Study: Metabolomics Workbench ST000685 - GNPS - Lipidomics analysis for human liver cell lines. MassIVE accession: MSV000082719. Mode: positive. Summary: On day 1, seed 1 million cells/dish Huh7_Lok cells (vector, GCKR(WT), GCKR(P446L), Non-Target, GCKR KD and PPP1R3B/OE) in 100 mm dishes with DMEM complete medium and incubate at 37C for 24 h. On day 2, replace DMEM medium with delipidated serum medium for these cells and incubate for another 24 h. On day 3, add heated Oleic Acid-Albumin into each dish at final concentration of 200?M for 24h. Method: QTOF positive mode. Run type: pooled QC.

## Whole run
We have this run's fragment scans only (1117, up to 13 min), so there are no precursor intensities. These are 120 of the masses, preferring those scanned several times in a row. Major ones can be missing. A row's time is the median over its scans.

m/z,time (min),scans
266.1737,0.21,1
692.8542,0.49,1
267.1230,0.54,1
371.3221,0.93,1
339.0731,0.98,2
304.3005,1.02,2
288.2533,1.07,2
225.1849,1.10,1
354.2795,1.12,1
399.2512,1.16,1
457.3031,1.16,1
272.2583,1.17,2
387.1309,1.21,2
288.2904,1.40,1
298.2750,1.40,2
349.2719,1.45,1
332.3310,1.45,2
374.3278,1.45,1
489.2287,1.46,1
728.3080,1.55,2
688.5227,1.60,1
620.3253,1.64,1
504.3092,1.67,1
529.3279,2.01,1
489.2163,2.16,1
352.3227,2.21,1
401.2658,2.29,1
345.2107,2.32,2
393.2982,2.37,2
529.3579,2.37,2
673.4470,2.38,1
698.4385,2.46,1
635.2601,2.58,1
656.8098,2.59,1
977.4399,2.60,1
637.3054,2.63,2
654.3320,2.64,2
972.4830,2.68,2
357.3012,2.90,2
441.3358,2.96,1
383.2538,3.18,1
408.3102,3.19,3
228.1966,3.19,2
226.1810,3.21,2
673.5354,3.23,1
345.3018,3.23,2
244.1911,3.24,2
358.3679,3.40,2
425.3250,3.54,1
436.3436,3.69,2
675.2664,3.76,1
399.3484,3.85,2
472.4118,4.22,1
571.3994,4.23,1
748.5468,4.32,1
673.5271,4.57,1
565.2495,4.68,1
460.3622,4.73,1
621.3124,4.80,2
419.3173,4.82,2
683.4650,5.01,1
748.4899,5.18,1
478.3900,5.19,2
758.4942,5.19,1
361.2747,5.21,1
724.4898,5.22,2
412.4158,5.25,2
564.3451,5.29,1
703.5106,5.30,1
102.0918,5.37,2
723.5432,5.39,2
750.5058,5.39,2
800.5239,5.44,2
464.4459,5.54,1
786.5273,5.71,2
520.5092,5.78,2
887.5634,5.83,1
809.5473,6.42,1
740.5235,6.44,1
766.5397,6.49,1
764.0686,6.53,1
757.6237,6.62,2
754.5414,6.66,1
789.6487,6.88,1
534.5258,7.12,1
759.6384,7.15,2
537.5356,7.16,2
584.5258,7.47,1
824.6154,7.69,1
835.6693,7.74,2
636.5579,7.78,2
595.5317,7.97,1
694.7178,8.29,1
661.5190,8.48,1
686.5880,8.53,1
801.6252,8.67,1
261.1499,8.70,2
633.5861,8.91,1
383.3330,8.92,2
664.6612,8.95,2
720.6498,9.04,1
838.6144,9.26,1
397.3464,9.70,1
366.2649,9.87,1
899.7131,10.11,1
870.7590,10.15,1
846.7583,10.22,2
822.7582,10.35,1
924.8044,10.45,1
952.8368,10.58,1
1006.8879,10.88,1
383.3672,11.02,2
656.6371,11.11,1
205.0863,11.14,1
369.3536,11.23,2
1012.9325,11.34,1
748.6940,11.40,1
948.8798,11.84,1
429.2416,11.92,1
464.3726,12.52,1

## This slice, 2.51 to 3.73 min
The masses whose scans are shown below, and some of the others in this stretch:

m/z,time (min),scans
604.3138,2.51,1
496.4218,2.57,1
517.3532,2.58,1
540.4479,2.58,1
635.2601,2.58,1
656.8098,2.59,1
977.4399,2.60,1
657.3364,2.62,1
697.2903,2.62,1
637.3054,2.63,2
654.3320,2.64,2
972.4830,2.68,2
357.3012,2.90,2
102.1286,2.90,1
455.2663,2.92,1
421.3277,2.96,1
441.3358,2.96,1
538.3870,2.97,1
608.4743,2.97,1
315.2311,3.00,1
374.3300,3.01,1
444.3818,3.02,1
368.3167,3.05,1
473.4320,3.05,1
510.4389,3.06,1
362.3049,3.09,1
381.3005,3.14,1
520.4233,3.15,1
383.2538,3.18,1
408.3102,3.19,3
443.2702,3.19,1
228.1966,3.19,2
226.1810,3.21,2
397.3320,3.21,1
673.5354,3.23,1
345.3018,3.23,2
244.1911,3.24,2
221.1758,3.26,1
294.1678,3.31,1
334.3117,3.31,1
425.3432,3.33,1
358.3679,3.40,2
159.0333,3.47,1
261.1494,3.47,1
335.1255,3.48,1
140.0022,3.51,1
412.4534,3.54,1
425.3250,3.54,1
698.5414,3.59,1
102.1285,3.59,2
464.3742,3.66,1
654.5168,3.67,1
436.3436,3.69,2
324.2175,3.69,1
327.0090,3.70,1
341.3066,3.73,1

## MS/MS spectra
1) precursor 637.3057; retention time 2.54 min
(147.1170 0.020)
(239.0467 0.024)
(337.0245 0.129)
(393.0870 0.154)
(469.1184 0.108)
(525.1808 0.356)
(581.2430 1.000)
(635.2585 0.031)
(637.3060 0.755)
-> Tentative composition C33H51O8P2+. This ion alone may not settle the call. (p = 0.76).
Peaks:
- m/z 393.0870 C15H23O8P2+
- m/z 469.1184 C21H27O8P2+ (C12H24 lost)
- m/z 525.1808 C25H35O8P2+ (C8H16 lost)
- m/z 581.2430 C29H43O8P2+ (C4H8 lost)
- m/z 637.3060 C33H51O8P2+ precursor

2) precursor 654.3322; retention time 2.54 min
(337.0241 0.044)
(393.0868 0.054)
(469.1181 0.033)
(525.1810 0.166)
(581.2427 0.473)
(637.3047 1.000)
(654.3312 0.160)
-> Tentatively CC(C)(C)c1ccc(OP2(=O)OCC3(CO2)COP(=O)(Oc2ccc(C(C)(C)C)cc2C(C)(C)C)OC3)c(C(C)(C)C)c1 (C33H50O8P2, [M+NH4]+). (p = 0.63).
Possible structures for C33H50O8P2 [M+NH4]+ (probability):
- 63% CC(C)(C)c1ccc(OP2(=O)OCC3(CO2)COP(=O)(Oc2ccc(C(C)(C)C)cc2C(C)(C)C)OC3)c(C(C)(C)C)c1
- 37% other
Peaks:
- m/z 393.0868 C15H23O8P2+
- m/z 525.1810 C25H35O8P2+ (C8H19N lost)
- m/z 581.2427 C29H43O8P2+ (C4H11N lost)
- m/z 637.3047 C33H51O8P2+ (NH3 lost)
- m/z 654.3312 C33H54NO8P2+ precursor

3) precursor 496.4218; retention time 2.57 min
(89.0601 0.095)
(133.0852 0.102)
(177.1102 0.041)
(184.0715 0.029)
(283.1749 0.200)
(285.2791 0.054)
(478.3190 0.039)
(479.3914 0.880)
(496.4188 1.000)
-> C26H58NO7+; most likely C26H54O7 as [M+NH4]+. No structure assigned. (p = 0.94). Class: Organooxygen compounds.
Peaks:
- m/z 283.1749 C12H27O7+
- m/z 479.3914 C26H55O7+ (NH3 lost)
- m/z 496.4188 C26H58NO7+ precursor

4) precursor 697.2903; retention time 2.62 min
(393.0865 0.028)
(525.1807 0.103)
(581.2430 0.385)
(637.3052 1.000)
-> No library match. Ranked ion formulas (unconfirmed): C30H49O18+ 0.36.

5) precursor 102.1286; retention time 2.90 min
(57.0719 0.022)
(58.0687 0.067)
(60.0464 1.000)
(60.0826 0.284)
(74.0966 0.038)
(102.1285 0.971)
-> Tentative composition C6H16N+.

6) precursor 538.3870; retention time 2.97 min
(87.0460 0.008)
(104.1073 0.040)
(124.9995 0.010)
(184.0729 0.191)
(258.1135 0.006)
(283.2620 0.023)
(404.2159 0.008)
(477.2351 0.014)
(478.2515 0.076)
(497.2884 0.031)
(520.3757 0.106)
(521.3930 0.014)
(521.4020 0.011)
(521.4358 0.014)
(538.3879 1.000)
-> [M+H]+ of LPC 19:0, C27H56NO7P (rule-based lipid annotation).
Peaks:
- m/z 104.1073 C5H14NO+
- m/z 124.9995 C2H6O4P+
- m/z 184.0729 C5H15NO4P+
- m/z 283.2620 C18H35O2+
- m/z 520.3757 C27H55NO6P+ (H2O lost)
- m/z 538.3879 C27H57NO7P+ precursor

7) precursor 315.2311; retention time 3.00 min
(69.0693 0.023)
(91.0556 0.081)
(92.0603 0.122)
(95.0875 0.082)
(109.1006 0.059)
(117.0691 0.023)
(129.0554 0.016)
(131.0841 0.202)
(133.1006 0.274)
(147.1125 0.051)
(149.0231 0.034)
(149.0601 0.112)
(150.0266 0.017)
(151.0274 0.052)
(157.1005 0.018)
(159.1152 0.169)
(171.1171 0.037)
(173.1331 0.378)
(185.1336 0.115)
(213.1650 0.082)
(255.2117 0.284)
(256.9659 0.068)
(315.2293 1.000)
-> [M+H]+ of C21H30O2; a weak lead is Methyl dehydroabietate, COC(=O)C1(C)CCCC2(C)c3ccc(C(C)C)cc3CCC12 or something close to it. (p = 0.50).
Possible structures for C21H30O2 [M+H]+ (probability):
- 43% Methyl dehydroabietate, COC(=O)C1(C)CCCC2(C)c3ccc(C(C)C)cc3CCC12
- 57% other
Peaks:
- m/z 69.0693 C5H9+
- m/z 109.1006 C8H13+
- m/z 117.0691 C9H9+ (C12H22O2 lost)
- m/z 133.1006 C10H13+ (C11H18O2 lost)
- m/z 149.0601 C9H9O2+ (C12H22 lost)
- m/z 157.1005 C12H13+ (C9H18O2 lost)
- m/z 171.1171 C13H15+ (C8H16O2 lost)
- m/z 173.1331 C13H17+ (C8H14O2 lost)
- m/z 185.1336 C14H17+ (C7H14O2 lost)
- m/z 213.1650 C16H21+ (C5H10O2 lost)
- m/z 255.2117 C19H27+ (C2H4O2 lost)
- m/z 315.2293 C21H31O2+ precursor

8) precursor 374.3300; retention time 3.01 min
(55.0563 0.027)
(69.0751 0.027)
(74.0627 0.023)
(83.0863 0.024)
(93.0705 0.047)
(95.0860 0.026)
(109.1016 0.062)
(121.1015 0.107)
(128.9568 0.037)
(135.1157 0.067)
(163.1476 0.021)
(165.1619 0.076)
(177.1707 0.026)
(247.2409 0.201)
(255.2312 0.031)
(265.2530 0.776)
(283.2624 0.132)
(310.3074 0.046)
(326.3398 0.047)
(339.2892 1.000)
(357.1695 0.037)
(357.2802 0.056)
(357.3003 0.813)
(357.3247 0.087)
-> Likely the lipid MG 18:1 (C21H40O4, [M+NH4]+). (p = 0.89).
Peaks:
- m/z 93.0705 C7H9+
- m/z 109.1016 C8H13+
- m/z 121.1015 C9H13+
- m/z 135.1157 C10H15+
- m/z 247.2409 C18H31+
- m/z 265.2530 C18H33O+
- m/z 283.2624 C18H35O2+ (C3H9NO2 lost)
- m/z 339.2892 C21H39O3+ (H2O + NH3 lost)
- m/z 357.3003 C21H41O4+ (NH3 lost)

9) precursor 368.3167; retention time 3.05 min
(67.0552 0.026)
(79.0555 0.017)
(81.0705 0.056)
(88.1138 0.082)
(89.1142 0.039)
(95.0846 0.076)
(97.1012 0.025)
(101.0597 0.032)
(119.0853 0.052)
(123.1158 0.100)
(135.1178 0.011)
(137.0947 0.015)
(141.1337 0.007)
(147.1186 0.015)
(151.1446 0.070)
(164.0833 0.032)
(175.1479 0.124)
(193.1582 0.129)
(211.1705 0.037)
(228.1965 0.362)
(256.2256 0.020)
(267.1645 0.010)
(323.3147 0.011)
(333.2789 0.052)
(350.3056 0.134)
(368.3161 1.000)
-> Ion formula C22H42NO3+; adduct and structure open. (p = 0.98).
Peaks:
- m/z 67.0552 C5H7+
- m/z 81.0705 C6H9+
- m/z 95.0846 C7H11+
- m/z 97.1012 C7H13+
- m/z 101.0597 C5H9O2+
- m/z 119.0853 C9H11+
- m/z 123.1158 C9H15+
- m/z 175.1479 C13H19+
- m/z 193.1582 C13H21O+ (C9H21NO2 lost)
- m/z 211.1705 C13H23O2+ (C9H19NO lost)
- m/z 228.1965 C13H26NO2+ (C9H16O lost)
- m/z 256.2256 C15H30NO2+ (C7H12O lost)
- m/z 333.2789 C22H37O2+ (H2O + NH3 lost)
- m/z 350.3056 C22H40NO2+ (H2O lost)
- m/z 368.3161 C22H42NO3+ precursor

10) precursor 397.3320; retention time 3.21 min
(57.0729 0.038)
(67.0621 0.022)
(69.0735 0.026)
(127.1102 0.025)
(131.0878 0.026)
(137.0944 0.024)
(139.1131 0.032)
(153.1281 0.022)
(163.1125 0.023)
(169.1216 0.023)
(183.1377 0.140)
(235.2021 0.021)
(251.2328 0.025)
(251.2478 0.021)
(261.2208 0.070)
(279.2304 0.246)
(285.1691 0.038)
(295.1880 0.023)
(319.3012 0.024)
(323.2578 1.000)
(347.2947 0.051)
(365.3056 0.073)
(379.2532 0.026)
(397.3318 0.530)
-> Formula C24H44O4 ([M+H]+), rings plus double bonds: 3. No structure assigned.
Peaks:
- m/z 183.1377 C11H19O2+
- m/z 279.2304 C18H31O2+ (C6H14O2 lost)
- m/z 323.2578 C20H35O3+ (C4H10O lost)
- m/z 347.2947 C23H39O2+
- m/z 365.3056 C23H41O3+ (CH4O lost)
- m/z 397.3318 C24H45O4+ precursor

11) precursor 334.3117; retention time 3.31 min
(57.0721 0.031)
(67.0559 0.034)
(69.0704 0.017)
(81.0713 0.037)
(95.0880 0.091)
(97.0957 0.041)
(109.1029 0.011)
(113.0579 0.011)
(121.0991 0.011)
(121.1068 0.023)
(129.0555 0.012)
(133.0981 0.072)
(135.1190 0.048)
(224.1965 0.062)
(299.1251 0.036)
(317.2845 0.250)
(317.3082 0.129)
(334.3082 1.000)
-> Ion formula C22H40NO+; adduct and structure open.

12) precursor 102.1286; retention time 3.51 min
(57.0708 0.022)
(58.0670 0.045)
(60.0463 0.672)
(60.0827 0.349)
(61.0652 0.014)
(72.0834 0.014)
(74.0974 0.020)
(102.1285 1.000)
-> Tentative composition C6H16N+.

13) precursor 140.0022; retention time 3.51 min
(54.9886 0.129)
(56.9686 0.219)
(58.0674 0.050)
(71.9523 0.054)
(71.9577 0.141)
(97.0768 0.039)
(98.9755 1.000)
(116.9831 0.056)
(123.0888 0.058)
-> Likely inorganic or metal-containing ion. (p = 0.80)

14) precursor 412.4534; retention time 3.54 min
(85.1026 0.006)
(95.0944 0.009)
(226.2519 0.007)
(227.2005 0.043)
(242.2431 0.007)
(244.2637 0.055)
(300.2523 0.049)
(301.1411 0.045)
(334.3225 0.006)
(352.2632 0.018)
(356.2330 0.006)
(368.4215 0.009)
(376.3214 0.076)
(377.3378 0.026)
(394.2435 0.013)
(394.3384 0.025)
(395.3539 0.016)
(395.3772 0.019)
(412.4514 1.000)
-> C27H58NO+; most likely C27H58NO as [M]+. No structure assigned.

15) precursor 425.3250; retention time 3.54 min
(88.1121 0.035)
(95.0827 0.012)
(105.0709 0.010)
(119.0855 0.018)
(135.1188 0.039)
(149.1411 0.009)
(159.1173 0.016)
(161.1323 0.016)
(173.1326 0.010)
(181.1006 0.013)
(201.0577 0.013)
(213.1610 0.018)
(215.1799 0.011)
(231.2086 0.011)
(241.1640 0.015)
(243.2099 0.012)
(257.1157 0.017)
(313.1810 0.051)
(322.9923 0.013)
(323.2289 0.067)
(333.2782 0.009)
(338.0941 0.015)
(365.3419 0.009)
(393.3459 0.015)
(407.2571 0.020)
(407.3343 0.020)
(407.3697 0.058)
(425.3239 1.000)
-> Tentative composition C23H46NaO5+. This ion alone may not settle the call.

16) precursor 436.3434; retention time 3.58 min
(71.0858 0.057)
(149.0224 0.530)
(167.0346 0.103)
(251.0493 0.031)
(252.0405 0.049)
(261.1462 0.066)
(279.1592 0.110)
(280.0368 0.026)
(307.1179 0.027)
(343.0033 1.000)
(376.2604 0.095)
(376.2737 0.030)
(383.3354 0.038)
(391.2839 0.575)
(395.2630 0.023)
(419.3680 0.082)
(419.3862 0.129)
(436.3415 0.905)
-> C26H46NO4+; most likely C26H42O4 as [M+NH4]+. No structure assigned. (p = 0.80). Class: Benzene and substituted derivatives.
Peaks:
- m/z 71.0858 C5H11+
- m/z 149.0224 C8H5O3+
- m/z 167.0346 C8H7O4+
- m/z 279.1592 C16H23O4+ (C10H23N lost)
- m/z 391.2839 C24H39O4+ (C2H7N lost)
- m/z 436.3415 C26H46NO4+ precursor

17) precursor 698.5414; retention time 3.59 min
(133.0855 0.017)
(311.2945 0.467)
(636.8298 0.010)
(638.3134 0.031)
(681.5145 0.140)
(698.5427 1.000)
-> C36H76NO11+; most likely C36H72O11 as [M+NH4]+. No structure assigned. (p = 0.96). Class: Fatty Acyls.
Possible structures for C36H72O11 [M+NH4]+ (probability):
- 49% CCCCCCCCCCCCCCCCCC(=O)OCCOCCOCCOCCOCCOCCOCCOCCOCCO
- 51% other
Peaks:
- m/z 311.2945 C20H39O2+
- m/z 681.5145 C36H73O11+ (NH3 lost)
- m/z 698.5427 C36H76NO11+ precursor

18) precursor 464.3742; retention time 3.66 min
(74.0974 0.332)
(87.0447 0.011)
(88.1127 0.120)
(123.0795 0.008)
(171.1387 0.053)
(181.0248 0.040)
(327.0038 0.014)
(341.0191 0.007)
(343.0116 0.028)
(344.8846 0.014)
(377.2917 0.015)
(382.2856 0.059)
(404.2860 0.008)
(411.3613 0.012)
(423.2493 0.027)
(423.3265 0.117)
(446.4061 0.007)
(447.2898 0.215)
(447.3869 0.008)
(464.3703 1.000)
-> Tentative composition C28H50NO4+. This scan alone may not settle the call. (p = 0.74).
Peaks:
- m/z 74.0974 C4H12N+
- m/z 88.1127 C5H14N+
- m/z 171.1387 C10H19O2+
- m/z 382.2856 C26H38O2+•
- m/z 464.3703 C28H50NO4+ precursor

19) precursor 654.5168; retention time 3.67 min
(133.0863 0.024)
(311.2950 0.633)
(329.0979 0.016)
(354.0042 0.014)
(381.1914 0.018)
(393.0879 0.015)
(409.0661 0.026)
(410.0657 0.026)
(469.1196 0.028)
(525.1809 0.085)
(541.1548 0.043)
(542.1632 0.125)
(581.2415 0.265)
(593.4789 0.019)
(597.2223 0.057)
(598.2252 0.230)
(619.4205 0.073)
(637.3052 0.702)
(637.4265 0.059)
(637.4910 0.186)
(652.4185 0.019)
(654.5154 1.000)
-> Ion formula C34H72NO10+; adduct and structure open. This scan alone may not settle the call.

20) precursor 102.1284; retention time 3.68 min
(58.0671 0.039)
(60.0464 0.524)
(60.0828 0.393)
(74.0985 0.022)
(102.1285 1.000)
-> Tentative composition C6H16N+.

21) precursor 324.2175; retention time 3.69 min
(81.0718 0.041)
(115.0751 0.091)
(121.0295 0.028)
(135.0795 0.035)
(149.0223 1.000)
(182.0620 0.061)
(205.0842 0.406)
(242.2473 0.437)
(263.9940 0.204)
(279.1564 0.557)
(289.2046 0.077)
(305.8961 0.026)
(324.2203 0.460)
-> Tentative composition C18H30NO4+. This scan alone may not settle the call.

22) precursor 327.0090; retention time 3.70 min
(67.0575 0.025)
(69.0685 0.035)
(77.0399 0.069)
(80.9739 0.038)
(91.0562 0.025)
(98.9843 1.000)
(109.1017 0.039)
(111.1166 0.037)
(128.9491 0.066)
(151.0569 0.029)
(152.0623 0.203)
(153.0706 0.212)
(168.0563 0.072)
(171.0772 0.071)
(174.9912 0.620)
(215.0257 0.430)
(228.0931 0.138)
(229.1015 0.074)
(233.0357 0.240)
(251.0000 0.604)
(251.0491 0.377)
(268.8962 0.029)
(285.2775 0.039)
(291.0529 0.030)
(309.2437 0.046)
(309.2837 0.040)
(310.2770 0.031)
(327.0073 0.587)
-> C9H19Cl3O4P+; most likely C9H18Cl3O4P as [M+H]+. No structure assigned.

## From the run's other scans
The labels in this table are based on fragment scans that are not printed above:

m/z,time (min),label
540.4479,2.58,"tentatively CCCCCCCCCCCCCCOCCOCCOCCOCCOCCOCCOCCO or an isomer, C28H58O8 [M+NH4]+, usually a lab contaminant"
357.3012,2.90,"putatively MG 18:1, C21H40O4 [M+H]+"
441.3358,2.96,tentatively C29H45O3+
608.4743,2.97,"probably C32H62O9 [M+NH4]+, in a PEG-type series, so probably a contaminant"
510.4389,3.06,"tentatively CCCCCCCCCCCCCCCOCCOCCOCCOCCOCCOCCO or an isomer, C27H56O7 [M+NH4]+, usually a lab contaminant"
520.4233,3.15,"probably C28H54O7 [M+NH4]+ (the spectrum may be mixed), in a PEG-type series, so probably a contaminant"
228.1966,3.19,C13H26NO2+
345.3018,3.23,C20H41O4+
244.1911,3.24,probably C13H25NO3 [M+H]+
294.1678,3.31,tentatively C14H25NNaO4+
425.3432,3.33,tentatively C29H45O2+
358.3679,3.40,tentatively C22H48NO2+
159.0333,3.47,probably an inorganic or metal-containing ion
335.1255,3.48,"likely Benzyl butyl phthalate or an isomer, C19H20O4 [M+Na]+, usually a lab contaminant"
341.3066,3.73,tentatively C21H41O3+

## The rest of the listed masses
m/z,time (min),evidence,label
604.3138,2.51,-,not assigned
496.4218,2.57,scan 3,probably C26H54O7 [M+NH4]+
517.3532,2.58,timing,probably [M+K]+ of the molecule that gives 496.4218 (C26H54O7)
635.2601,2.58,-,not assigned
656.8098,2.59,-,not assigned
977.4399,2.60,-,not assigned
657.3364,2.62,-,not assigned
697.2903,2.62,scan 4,not assigned
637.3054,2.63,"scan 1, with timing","probably [M+H]+ of the molecule that gives 654.3320 (C33H50O8P2), usually a lab contaminant"
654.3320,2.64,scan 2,"tentatively CC(C)(C)c1ccc(OP2(=O)OCC3(CO2)COP(=O)(Oc2ccc(C(C)(C)C)cc2C(C)(C)C)OC3)c(C(C)(C)C)c1, C33H50O8P2 [M+NH4]+, usually a lab contaminant"
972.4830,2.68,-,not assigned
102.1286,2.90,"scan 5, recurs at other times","tentatively C6H16N+ (perhaps background, or a peak's tail)"
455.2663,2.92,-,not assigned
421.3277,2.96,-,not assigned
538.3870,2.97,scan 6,"LPC 19:0, C27H56NO7P [M+H]+"
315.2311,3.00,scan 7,"tentatively Methyl dehydroabietate or an isomer, C21H30O2 [M+H]+"
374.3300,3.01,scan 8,"likely MG 18:1, C21H40O4 [M+NH4]+"
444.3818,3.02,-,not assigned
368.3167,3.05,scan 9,C22H42NO3+
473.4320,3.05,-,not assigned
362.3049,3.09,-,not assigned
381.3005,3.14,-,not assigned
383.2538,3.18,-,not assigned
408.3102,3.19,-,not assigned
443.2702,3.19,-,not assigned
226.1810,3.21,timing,probably [M+H-H2O]+ of the molecule that gives 244.1911 (C13H25NO3)
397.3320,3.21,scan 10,probably C24H44O4 [M+H]+
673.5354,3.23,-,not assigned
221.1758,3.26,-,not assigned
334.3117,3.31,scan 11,probably C22H40NO+
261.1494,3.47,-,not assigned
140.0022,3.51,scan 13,probably an inorganic or metal-containing ion
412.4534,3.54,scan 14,probably C27H58NO [M]+
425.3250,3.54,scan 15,tentatively C23H46NaO5+
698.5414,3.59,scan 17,probably C36H72O11 [M+NH4]+
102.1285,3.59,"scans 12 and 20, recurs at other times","tentatively C6H16N+ (perhaps background, or a peak's tail)"
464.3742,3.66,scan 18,tentatively C28H50NO4+
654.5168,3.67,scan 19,probably C34H72NO10+
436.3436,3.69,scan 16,probably C26H42O4 [M+NH4]+
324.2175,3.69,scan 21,tentatively C18H30NO4+
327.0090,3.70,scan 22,probably C9H18Cl3O4P [M+H]+

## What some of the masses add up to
- At 2.57 min, 2 masses probably come from one molecule, C26H54O7: 496.4218 [M+NH4]+ and 517.3532 [M+K]+.
- At 2.64 min, 2 masses probably come from one molecule, tentatively CC(C)(C)c1ccc(OP2(=O)OCC3(CO2)COP(=O)(Oc2ccc(C(C)(C)C)cc2C(C)(C)C)OC3)c(C(C)(C)C)c1 (C33H50O8P2), usually a lab contaminant: 654.3320 [M+NH4]+ and 637.3054 [M+H]+.
- At 3.24 min, 2 masses probably come from one molecule, C13H25NO3: 244.1911 [M+H]+ and 226.1810 [M+H-H2O]+.